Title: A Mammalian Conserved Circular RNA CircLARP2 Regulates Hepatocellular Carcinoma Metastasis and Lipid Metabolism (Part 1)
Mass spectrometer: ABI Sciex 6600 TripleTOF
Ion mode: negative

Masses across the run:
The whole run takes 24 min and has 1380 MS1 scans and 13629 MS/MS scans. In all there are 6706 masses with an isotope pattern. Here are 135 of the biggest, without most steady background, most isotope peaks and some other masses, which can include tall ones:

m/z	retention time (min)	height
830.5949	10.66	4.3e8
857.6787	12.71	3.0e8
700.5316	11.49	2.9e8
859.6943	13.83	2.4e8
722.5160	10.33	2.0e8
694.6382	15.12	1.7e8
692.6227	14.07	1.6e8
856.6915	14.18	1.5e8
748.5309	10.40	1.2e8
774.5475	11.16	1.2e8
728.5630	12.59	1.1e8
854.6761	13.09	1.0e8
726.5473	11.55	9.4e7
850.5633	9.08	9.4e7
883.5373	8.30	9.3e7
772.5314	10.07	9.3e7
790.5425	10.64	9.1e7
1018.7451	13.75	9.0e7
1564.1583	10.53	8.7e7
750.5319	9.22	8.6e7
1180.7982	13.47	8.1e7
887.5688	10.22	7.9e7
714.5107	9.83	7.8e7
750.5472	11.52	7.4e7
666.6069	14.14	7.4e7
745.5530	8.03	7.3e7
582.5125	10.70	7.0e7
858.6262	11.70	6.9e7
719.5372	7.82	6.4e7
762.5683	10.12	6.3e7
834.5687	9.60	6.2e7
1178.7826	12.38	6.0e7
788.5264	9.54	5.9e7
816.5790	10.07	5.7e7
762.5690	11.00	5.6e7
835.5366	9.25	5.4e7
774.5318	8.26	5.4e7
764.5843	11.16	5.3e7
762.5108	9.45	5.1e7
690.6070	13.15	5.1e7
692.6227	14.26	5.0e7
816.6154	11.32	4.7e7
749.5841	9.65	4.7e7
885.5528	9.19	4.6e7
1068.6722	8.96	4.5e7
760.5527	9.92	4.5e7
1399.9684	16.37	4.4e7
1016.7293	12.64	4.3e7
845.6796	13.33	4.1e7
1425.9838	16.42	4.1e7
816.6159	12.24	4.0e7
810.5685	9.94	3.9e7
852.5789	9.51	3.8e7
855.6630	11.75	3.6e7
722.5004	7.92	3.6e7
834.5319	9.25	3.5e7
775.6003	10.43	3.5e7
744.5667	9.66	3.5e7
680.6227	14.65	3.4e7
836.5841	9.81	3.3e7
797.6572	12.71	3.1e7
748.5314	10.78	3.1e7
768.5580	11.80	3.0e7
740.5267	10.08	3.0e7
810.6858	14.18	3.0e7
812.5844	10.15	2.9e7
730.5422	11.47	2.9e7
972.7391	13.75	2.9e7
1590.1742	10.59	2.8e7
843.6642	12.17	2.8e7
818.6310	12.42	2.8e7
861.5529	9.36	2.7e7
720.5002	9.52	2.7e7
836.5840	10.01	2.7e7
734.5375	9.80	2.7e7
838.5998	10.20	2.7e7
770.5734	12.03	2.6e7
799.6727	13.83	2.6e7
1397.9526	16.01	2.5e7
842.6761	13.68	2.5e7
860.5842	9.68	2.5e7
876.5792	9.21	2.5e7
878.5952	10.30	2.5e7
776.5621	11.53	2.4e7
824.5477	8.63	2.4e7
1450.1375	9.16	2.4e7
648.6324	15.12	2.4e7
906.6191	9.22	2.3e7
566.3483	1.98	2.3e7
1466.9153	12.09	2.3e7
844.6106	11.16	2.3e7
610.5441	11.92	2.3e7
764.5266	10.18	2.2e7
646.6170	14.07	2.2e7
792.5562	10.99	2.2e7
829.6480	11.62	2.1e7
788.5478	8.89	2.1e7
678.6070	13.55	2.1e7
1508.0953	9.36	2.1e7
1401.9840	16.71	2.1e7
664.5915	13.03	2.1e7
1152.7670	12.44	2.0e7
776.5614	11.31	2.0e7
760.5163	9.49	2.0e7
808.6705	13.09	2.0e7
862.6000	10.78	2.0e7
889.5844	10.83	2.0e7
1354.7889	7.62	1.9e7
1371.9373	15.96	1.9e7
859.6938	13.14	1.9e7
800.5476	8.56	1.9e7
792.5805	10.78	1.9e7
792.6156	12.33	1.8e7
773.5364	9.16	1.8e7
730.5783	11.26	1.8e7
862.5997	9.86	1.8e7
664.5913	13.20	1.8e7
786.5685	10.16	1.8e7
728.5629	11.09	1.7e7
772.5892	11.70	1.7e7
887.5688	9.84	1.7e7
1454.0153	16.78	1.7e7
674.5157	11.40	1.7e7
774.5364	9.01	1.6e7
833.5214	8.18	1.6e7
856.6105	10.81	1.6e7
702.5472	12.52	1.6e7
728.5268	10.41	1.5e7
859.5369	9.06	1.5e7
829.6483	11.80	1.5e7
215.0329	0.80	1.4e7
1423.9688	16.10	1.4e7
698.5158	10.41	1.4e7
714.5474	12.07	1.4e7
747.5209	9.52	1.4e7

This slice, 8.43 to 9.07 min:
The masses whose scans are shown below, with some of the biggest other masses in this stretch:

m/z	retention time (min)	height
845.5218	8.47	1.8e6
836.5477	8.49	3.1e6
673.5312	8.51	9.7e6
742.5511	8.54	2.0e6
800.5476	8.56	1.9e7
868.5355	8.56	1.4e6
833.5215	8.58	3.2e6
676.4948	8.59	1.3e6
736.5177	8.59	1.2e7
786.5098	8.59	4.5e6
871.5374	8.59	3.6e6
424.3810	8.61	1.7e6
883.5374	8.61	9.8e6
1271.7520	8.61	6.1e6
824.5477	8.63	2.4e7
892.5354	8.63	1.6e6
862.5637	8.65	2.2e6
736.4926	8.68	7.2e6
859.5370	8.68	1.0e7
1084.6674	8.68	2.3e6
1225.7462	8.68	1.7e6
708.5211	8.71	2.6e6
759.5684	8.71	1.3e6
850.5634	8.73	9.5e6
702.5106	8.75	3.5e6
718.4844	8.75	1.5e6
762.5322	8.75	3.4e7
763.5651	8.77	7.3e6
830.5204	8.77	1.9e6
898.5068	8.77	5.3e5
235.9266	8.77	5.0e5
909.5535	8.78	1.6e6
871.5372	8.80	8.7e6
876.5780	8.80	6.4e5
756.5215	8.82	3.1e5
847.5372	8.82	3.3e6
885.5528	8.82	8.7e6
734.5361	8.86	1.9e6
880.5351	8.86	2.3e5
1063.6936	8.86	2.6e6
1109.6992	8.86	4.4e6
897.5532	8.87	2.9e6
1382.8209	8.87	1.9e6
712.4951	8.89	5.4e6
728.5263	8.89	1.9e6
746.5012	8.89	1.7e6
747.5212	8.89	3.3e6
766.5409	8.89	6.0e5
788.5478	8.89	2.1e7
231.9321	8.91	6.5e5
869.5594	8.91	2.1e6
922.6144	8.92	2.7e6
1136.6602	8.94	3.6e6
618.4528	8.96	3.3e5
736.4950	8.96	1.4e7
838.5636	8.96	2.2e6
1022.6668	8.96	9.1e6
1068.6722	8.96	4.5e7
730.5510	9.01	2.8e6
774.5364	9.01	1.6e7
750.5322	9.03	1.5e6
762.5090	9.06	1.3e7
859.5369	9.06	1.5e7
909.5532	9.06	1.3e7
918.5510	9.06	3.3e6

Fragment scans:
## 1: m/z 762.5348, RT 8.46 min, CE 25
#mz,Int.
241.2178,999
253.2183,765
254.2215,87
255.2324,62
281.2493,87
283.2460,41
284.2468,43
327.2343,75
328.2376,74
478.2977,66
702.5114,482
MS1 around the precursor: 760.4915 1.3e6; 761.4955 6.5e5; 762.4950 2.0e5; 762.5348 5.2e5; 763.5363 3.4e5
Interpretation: Fragments are those of a phosphatidylcholine. Mass fits PC 15:0_16:1, C39H76NO8P, as [M+HCOO]-. Chain lengths come from the fragments; sn-positions and double-bond positions are open.
Assigned peaks:
702.5114 C38H73NO8P- (loss of C2H4O2)
327.2343 C22H31O2-
281.2493 C18H33O2-
253.2183 C16H29O2-
241.2178 C15H29O2-

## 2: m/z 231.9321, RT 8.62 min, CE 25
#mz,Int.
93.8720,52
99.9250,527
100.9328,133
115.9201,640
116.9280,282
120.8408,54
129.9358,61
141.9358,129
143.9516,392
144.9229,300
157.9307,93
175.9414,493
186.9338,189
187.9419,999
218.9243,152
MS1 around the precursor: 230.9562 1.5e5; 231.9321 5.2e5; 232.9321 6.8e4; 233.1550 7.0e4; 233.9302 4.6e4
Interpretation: Likely inorganic or metal-containing ion. Estimated probability 0.80.

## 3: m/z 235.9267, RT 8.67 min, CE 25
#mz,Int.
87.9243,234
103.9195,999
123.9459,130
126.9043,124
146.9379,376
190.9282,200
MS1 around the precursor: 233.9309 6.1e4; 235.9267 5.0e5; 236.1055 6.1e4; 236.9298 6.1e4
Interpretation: Likely inorganic or metal-containing ion. Estimated probability 0.80.

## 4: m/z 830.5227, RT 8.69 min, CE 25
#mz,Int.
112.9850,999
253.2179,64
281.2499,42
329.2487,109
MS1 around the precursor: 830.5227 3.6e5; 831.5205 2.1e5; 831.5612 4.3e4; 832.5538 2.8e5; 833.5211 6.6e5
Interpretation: This mass peaks at the same time as that of scan 1, and together they fit one molecule, C39H76NO8P, as [M+HCOO]- there and [M+HCOO+HCOONa]- here. Going by this scan only: Best ion formula, uncertain: C43H77NO12P-. This ion alone may not settle the call. Much of the strong signal is not assigned to this ion.

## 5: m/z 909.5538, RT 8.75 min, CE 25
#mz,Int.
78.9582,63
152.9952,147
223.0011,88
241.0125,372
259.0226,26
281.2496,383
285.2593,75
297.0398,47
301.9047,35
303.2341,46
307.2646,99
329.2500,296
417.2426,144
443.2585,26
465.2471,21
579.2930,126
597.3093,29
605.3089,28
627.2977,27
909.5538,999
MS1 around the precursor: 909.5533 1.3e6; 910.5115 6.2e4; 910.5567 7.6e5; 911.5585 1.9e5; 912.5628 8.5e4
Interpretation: The fragments point to phosphatidylinositol: PI 18:1_22:5, C49H83O13P, [M-H]-. Chain lengths come from the fragments; sn-positions and double-bond positions are open.
Assigned peaks:
909.5538 C49H82O13P- (precursor)
627.2977 C31H48O11P-
465.2471 C18H42O11P-
443.2585 C23H40O6P-
417.2426 C21H38O6P-
329.2500 C22H33O2-
307.2646 C20H35O2-
303.2341 C20H31O2-
297.0398 C9H14O9P-
285.2593 C21H33-
281.2496 C18H33O2-
259.0226 C6H12O9P-
241.0125 C6H10O8P-
223.0011 C6H8O7P-

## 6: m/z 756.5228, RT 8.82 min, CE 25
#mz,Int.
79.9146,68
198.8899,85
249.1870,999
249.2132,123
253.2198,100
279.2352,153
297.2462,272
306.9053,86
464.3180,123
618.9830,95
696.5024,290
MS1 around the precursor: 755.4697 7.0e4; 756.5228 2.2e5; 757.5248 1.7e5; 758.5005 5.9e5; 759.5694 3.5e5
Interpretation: Tentatively the lipid PC O-32:4 (C40H74NO7P, [M+HCOO]-). Estimated probability 0.55.
Assigned peaks:
297.2462 C21H31N-•
249.1870 C16H25O2-

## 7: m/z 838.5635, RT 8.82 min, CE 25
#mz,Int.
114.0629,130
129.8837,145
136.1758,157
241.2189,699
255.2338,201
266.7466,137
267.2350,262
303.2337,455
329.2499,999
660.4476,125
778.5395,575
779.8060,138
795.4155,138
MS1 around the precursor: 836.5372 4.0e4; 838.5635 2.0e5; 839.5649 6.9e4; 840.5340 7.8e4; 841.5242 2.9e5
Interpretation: Lipid: PC 37:5 (C45H80NO8P, [M+HCOO]-). Sum composition; the individual chains are not resolved.
Assigned peaks:
778.5395 C44H77NO8P- (loss of C2H4O2)
329.2499 C22H33O2-
303.2337 C20H31O2-
255.2338 C16H31O2-
241.2189 C15H29O2-

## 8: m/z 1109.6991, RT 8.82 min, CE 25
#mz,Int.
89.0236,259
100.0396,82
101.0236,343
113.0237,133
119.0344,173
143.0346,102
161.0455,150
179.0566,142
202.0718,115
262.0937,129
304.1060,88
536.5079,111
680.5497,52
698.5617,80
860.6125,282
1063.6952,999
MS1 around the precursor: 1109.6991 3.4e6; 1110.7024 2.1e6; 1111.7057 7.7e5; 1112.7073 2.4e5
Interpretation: Ion formula C55H101N2O20-; adduct and structure open. Estimated probability 0.97. Class: Sphingolipids.
Assigned peaks:
1063.6952 C54H99N2O18- (loss of CH2O2)
860.6125 C46H86NO13-
698.5617 C40H76NO8-
680.5497 C40H74NO7-
262.0937 C10H16NO7-
202.0718 C8H12NO5-
179.0566 C6H11O6-
161.0455 C6H9O5-
143.0346 C6H7O4-
119.0344 C4H7O4-

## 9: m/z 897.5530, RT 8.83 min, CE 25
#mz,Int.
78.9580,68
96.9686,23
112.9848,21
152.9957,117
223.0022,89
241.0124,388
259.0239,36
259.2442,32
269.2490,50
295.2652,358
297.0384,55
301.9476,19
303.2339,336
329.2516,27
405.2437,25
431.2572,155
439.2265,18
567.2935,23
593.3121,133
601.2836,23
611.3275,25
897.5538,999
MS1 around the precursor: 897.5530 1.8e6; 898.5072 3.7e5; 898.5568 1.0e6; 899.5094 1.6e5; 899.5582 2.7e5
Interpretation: PI 19:1_20:4, C48H83O13P, [M-H]-; phosphatidylinositol by its class-specific fragments.
Assigned peaks:
897.5538 C48H82O13P- (precursor)
593.3121 C28H50O11P-
439.2265 C23H36O6P-
431.2572 C22H40O6P-
303.2339 C20H31O2-
297.0384 C9H14O9P-
295.2652 C19H35O2-
269.2490 C17H33O2-
259.2442 C19H31-
259.0239 C6H12O9P-
241.0124 C6H10O8P-
223.0022 C6H8O7P-
152.9957 C3H6O5P-

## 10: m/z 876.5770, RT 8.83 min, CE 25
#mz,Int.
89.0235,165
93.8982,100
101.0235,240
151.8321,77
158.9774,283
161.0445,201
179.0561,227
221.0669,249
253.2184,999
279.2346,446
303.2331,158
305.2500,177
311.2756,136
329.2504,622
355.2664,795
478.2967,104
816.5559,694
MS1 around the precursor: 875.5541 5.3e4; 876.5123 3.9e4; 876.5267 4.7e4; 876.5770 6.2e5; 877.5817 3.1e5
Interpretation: Level 3: PC 40:7 | C48H82NO8P | [M+HCOO]-. Only the total of carbons and double bonds is known.
Assigned peaks:
816.5559 C47H79NO8P- (loss of C2H4O2)
355.2664 C24H35O2-
329.2504 C22H33O2-
311.2756 C23H35-
305.2500 C20H33O2-
303.2331 C20H31O2-
279.2346 C18H31O2-
253.2184 C16H29O2-
221.0669 C8H13O7-
179.0561 C6H11O6-

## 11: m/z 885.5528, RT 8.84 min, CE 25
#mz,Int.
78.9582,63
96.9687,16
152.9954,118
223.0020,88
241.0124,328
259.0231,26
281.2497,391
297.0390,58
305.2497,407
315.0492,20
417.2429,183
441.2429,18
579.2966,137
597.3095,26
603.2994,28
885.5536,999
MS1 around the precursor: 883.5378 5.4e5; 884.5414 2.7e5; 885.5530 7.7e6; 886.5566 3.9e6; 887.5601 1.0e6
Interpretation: The fragments point to phosphatidylinositol: PI 18:1_20:3, C47H83O13P, [M-H]-.
Assigned peaks:
885.5536 C47H82O13P- (precursor)
579.2966 C27H48O11P-
441.2429 C23H38O6P-
417.2429 C21H38O6P-
315.0492 C9H16O10P-
305.2497 C20H33O2-
297.0390 C9H14O9P-
281.2497 C18H33O2-
259.0231 C6H12O9P-
241.0124 C6H10O8P-
223.0020 C6H8O7P-
152.9954 C3H6O5P-

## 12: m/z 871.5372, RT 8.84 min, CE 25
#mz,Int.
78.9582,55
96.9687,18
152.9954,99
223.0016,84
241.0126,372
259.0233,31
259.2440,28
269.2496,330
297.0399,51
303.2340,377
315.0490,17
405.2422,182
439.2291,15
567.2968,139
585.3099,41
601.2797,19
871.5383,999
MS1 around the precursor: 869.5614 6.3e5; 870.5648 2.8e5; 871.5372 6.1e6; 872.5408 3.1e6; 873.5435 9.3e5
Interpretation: PI 17:0_20:4, C46H81O13P, [M-H]-; phosphatidylinositol by its class-specific fragments.
Assigned peaks:
871.5383 C46H80O13P- (precursor)
601.2797 C29H46O11P-
567.2968 C26H48O11P-
439.2291 C30H31O3-
405.2422 C20H38O6P-
315.0490 C9H16O10P-
303.2340 C20H31O2-
297.0399 C9H14O9P-
269.2496 C17H33O2-
259.2440 C19H31-
259.0233 C6H12O9P-
241.0126 C6H10O8P-
223.0016 C6H8O7P-
152.9954 C3H6O5P-

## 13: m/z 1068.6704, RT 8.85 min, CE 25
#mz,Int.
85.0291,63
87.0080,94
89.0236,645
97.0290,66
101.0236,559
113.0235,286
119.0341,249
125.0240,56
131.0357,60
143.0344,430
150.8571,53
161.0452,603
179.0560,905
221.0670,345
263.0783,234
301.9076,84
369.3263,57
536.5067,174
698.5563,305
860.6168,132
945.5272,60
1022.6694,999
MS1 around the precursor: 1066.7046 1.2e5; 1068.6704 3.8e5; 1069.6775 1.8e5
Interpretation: Ion formula C53H98NO20-; adduct and structure open. Estimated probability 0.97. Class: Sphingolipids.
Assigned peaks:
1022.6694 C52H96NO18- (loss of CH2O2)
263.0783 C10H15O8-
221.0670 C8H13O7-
179.0560 C6H11O6-
161.0452 C6H9O5-
131.0357 C5H7O4-
125.0240 C6H5O3-
97.0290 C5H5O2-
85.0291 C4H5O2-

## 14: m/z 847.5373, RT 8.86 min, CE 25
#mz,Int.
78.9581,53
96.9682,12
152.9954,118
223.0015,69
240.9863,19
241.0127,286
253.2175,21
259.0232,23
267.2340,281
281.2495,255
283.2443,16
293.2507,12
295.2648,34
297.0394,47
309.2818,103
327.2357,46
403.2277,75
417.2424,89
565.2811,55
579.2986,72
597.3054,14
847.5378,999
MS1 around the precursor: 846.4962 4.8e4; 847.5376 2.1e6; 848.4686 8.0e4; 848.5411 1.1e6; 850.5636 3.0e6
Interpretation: The fragments point to phosphatidylinositol: PI 17:1_18:1, C44H81O13P, [M-H]-. Chain lengths come from the fragments; sn-positions and double-bond positions are open.
Assigned peaks:
847.5378 C44H80O13P- (precursor)
597.3054 C27H50O12P-
565.2811 C26H46O11P-
417.2424 C21H38O6P-
403.2277 C20H36O6P-
309.2818 C20H37O2-
297.0394 C9H14O9P-
295.2648 C19H35O2-
283.2443 C21H31-
281.2495 C18H33O2-
267.2340 C17H31O2-
259.0232 C6H12O9P-
253.2175 C16H29O2-
241.0127 C6H10O8P-
223.0015 C6H8O7P-
152.9954 C3H6O5P-

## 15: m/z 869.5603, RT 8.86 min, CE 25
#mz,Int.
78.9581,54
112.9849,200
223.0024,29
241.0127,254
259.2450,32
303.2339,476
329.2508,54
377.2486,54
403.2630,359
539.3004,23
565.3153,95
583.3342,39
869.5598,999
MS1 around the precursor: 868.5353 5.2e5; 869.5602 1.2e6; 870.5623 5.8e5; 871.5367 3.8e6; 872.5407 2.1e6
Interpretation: Ion formula C47H82O12P-; adduct and structure open. Estimated probability 1.00. Class: Glycerophospholipids.
Assigned peaks:
869.5598 C47H82O12P- (precursor)
565.3153 C27H50O10P-
539.3004 C25H48O10P-
403.2630 C21H40O5P-
303.2339 C20H31O2-
241.0127 C6H10O8P-
223.0024 C6H8O7P-

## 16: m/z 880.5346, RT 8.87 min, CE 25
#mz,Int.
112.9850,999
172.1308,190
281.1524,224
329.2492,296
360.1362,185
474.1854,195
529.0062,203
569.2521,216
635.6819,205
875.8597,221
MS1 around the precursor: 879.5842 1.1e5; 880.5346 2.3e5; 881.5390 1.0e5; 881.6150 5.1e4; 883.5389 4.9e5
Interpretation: Best ion formula, uncertain: C47H79NO12P-. This ion alone may not settle the call. Much of the strong signal is not assigned to this ion.

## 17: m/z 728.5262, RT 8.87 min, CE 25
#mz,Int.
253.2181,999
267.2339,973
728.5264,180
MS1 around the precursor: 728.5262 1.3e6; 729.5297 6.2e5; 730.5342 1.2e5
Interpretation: Ion formula C40H75NO8P-; adduct and structure open. Estimated probability 1.00. Class: Glycerophospholipids.
Assigned peaks:
728.5264 C40H75NO8P- (precursor)
267.2339 C17H31O2-
253.2181 C16H29O2-

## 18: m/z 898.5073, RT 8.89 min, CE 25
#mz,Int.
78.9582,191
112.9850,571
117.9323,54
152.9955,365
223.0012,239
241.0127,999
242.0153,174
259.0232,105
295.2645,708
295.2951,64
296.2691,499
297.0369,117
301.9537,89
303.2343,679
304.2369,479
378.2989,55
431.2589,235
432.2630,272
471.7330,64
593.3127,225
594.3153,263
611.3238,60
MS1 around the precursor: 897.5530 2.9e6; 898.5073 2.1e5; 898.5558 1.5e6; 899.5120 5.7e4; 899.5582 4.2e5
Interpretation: Likely the lipid PS 36:3 (C42H76NO10P, [M+CF3COO]-). This ion alone may not settle the call. Estimated probability 0.79. The spectrum may be mixed.
Assigned peaks:
295.2645 C19H35O2-

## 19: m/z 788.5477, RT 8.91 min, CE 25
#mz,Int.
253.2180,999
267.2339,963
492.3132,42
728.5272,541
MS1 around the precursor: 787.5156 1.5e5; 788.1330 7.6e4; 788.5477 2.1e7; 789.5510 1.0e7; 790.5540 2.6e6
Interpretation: Level 3: PC 16:1_17:1 | C41H78NO8P | [M+HCOO]-.
Assigned peaks:
728.5272 C40H75NO8P- (loss of C2H4O2)
267.2339 C17H31O2-
253.2180 C16H29O2-

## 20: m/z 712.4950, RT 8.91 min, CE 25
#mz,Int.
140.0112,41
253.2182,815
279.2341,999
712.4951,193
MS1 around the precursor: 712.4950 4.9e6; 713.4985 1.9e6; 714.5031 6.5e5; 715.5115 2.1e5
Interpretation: [M-H]- of PE 16:1_18:2, C39H72NO8P (rule-based lipid annotation).
Assigned peaks:
712.4951 C39H71NO8P- (precursor)
279.2341 C18H31O2-
253.2182 C16H29O2-

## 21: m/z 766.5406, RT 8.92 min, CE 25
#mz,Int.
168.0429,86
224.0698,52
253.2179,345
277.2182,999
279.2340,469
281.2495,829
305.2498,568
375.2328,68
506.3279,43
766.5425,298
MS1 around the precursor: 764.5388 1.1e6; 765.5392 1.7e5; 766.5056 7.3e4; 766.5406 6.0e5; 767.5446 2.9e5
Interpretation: Ion formula C43H77NO8P-; adduct and structure open. Estimated probability 1.00.
Assigned peaks:
766.5425 C43H77NO8P- (precursor)
506.3279 C25H49NO7P-
375.2328 C19H36O5P-
305.2498 C20H33O2-
281.2495 C18H33O2-
279.2340 C18H31O2-
277.2182 C18H29O2-
253.2179 C16H29O2-
224.0698 C7H15NO5P-
168.0429 C4H11NO4P-

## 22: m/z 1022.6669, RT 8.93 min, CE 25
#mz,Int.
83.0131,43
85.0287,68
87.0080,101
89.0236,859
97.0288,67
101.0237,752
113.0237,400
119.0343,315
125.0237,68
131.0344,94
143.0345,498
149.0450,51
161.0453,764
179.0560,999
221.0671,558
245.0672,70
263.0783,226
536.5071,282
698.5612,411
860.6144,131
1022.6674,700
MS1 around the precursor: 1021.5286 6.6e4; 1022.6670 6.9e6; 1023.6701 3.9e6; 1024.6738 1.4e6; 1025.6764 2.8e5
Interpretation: Elutes with scan 13, and the two masses fit one molecule, C52H97NO18, as [M+HCOO]- there and [M-H]- here. Tentatively iGb3Cer d18:1/16:0, CCCCCCCCCCCCCC=CC(O)C(COC1OC(CO)C(OC2OC(CO)C(O)C(OC3OC(CO)C(O)C(O)C3O)C2O)C(O)C1O)NC(=O)CCCCCCCCCCCCCCC or a related isomer (C52H97NO18, [M-H]-). Estimated probability 0.53.
Assigned peaks:
1022.6674 C52H96NO18- (precursor)
860.6144 C46H86NO13- (loss of C6H10O5)
698.5612 C40H76NO8-
263.0783 C10H15O8-
245.0672 C10H13O7-
221.0671 C8H13O7-
179.0560 C6H11O6-
161.0453 C6H9O5-
143.0345 C6H7O4-

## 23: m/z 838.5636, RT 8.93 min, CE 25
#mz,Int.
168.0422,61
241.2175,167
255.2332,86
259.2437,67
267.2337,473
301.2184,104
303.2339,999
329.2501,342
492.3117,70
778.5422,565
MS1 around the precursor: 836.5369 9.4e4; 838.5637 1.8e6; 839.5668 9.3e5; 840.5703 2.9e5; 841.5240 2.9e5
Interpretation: Level 3: PC 37:5 | C45H80NO8P | [M+HCOO]-. Only the total of carbons and double bonds is known.
Assigned peaks:
778.5422 C44H77NO8P- (loss of C2H4O2)
492.3117 C24H47NO7P-
329.2501 C22H33O2-
303.2339 C20H31O2-
301.2184 C20H29O2-
267.2337 C17H31O2-
259.2437 C19H31-
255.2332 C16H31O2-
241.2175 C15H29O2-

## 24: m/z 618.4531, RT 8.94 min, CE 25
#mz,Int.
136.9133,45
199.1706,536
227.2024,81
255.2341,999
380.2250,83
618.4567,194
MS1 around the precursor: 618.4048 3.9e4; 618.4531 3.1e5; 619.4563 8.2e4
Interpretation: Ion C33H65NO7P-, likely [M-H]- of C33H66NO7P; structure open. Estimated probability 0.96. Class: Glycerophospholipids.
Assigned peaks:
618.4567 C33H65NO7P- (precursor)
255.2341 C16H31O2-
227.2024 C14H27O2-
199.1706 C12H23O2-

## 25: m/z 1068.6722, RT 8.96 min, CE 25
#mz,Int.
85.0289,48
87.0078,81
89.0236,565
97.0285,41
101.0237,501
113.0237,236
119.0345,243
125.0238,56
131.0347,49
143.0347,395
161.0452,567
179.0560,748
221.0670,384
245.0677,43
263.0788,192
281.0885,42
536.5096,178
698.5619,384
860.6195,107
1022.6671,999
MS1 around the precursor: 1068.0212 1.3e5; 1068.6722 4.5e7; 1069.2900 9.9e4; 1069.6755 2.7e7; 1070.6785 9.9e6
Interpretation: Appears at about the same time as scan 22, and together they fit one molecule, C52H97NO18, as [M-H]- there and [M+HCOO]- here. That would make the ion C53H98NO20-.
Assigned peaks:
1022.6671 C52H96NO18- (loss of CH2O2)
698.5619 C40H76NO8-
281.0885 C10H17O9-
263.0788 C10H15O8-
245.0677 C10H13O7-
221.0670 C8H13O7-
179.0560 C6H11O6-
161.0452 C6H9O5-
143.0347 C6H7O4-
131.0347 C5H7O4-
119.0345 C4H7O4-
85.0289 C4H5O2-

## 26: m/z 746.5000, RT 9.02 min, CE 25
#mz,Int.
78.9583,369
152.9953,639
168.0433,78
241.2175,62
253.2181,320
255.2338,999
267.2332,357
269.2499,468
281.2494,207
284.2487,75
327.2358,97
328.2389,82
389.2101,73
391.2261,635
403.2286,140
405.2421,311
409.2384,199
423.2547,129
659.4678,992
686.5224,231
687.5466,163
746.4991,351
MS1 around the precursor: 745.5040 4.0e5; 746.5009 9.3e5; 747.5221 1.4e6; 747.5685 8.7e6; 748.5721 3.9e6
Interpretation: [M-H]- of PS 33:1, C39H74NO10P (rule-based lipid annotation).
Assigned peaks:
746.4991 C39H73NO10P- (precursor)
659.4678 C36H68O8P- (loss of C3H5NO2)
423.2547 C23H38NO4P-•
409.2384 C19H38O7P-
405.2421 C20H38O6P-
403.2286 C27H31O3-
391.2261 C19H36O6P-
389.2101 C19H34O6P-
281.2494 C18H33O2-
269.2499 C17H33O2-
267.2332 C17H31O2-
255.2338 C16H31O2-
253.2181 C16H29O2-
241.2175 C15H29O2-
168.0433 C4H11NO4P-

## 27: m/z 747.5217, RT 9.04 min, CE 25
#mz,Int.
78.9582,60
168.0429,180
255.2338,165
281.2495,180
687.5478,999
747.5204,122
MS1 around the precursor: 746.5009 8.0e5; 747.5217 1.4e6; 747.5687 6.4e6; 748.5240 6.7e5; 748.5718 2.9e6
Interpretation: Ion formula C40H76O10P-; adduct and structure open. A better scan would help confirm this. The spectrum may be mixed.

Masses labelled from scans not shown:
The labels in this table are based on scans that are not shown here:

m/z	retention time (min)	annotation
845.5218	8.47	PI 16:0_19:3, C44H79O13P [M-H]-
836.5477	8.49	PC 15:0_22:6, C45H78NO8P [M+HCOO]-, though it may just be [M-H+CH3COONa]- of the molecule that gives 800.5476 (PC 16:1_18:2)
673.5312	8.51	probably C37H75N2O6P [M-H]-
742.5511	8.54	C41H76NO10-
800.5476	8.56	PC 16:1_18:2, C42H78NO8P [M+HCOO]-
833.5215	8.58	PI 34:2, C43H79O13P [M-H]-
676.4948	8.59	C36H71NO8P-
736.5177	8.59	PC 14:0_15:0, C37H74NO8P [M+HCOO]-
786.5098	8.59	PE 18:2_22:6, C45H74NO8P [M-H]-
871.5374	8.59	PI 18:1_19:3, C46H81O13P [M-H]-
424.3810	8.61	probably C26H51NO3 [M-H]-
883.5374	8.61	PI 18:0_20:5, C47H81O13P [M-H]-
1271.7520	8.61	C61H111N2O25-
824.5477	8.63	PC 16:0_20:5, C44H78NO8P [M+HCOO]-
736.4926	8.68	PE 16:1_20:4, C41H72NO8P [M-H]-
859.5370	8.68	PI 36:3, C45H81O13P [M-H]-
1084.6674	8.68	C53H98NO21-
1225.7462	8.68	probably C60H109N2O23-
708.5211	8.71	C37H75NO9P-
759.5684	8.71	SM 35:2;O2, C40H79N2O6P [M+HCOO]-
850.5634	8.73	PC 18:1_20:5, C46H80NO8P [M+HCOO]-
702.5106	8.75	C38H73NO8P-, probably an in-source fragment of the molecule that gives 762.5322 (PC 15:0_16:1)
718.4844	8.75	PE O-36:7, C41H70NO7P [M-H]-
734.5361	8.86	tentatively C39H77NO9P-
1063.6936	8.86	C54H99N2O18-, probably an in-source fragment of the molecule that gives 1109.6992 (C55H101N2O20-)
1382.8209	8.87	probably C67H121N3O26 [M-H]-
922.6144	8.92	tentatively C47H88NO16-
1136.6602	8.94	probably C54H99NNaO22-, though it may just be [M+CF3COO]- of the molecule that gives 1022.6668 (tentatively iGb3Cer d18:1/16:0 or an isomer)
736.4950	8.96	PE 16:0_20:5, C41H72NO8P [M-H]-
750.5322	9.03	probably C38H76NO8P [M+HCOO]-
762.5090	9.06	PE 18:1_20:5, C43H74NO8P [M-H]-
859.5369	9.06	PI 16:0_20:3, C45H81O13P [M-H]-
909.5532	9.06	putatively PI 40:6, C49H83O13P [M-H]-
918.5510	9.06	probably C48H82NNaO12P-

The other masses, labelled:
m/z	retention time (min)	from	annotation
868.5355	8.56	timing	probably [M+HCOO+HCOONa]- of the molecule that gives 800.5476 (PC 16:1_18:2)
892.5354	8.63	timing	probably [M+HCOO+HCOONa]- of the molecule that gives 824.5477 (PC 16:0_20:5)
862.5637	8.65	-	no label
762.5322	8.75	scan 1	PC 15:0_16:1, C39H76NO8P [M+HCOO]-
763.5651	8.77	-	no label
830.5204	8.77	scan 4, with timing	tentatively C43H77NO12P- (the spectrum may be mixed), though it may just be [M+HCOO+HCOONa]- of the molecule that gives 762.5322 (PC 15:0_16:1)
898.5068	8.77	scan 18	likely PS 36:3, C42H76NO10P [M+CF3COO]- (the spectrum may be mixed)
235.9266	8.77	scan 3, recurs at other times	probably an inorganic or metal-containing ion (perhaps background, or a peak's tail)
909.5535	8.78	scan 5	PI 18:1_22:5, C49H83O13P [M-H]-
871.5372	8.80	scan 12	PI 17:0_20:4, C46H81O13P [M-H]-
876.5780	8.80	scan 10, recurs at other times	PC 40:7, C48H82NO8P [M+HCOO]- (perhaps background, or a peak's tail)
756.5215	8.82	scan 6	tentatively PC O-32:4, C40H74NO7P [M+HCOO]-
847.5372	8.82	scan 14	PI 17:1_18:1, C44H81O13P [M-H]-
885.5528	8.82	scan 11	PI 18:1_20:3, C47H83O13P [M-H]-
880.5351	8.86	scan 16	tentatively C47H79NO12P- (the spectrum may be mixed)
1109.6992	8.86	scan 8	C55H101N2O20-
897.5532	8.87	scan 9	PI 19:1_20:4, C48H83O13P [M-H]-
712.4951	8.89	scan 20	PE 16:1_18:2, C39H72NO8P [M-H]-
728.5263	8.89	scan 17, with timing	C40H75NO8P-, probably an in-source fragment of the molecule that gives 788.5478 (PC 16:1_17:1)
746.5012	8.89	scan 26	PS 33:1, C39H74NO10P [M-H]-
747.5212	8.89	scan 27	probably C40H76O10P- (the spectrum may be mixed)
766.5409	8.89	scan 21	C43H77NO8P-
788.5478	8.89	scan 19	PC 16:1_17:1, C41H78NO8P [M+HCOO]-
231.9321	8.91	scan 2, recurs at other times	probably an inorganic or metal-containing ion (perhaps background, or a peak's tail)
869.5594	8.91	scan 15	C47H82O12P-
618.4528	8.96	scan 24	probably C33H66NO7P [M-H]-
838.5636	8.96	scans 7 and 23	PC 37:5, C45H80NO8P [M+HCOO]-
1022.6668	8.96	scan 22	tentatively iGb3Cer d18:1/16:0 or an isomer, C52H97NO18 [M-H]-
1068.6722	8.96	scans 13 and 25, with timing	probably [M+HCOO]- of the molecule that gives 1022.6668 (tentatively iGb3Cer d18:1/16:0 or an isomer)
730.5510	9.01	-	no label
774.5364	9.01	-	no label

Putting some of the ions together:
- At 8.56 min, 2 masses probably come from one molecule, PC 16:1_18:2 (C42H78NO8P): 800.5476 [M+HCOO]- and 868.5355 [M+HCOO+HCOONa]-.
- At 8.63 min, 2 masses probably come from one molecule, PC 16:0_20:5 (C44H78NO8P): 824.5477 [M+HCOO]- and 892.5354 [M+HCOO+HCOONa]-.
- At 8.75 min, 2 masses probably come from one molecule, PC 15:0_16:1 (C39H76NO8P): 762.5322 [M+HCOO]- and 702.5106 fragment.
- At 8.89 min, 2 masses probably come from one molecule, PC 16:1_17:1 (C41H78NO8P): 788.5478 [M+HCOO]- and 728.5263 fragment.
- At 8.96 min, 2 masses probably come from one molecule, tentatively iGb3Cer d18:1/16:0 or an isomer (C52H97NO18): 1022.6668 [M-H]- and 1068.6722 [M+HCOO]-.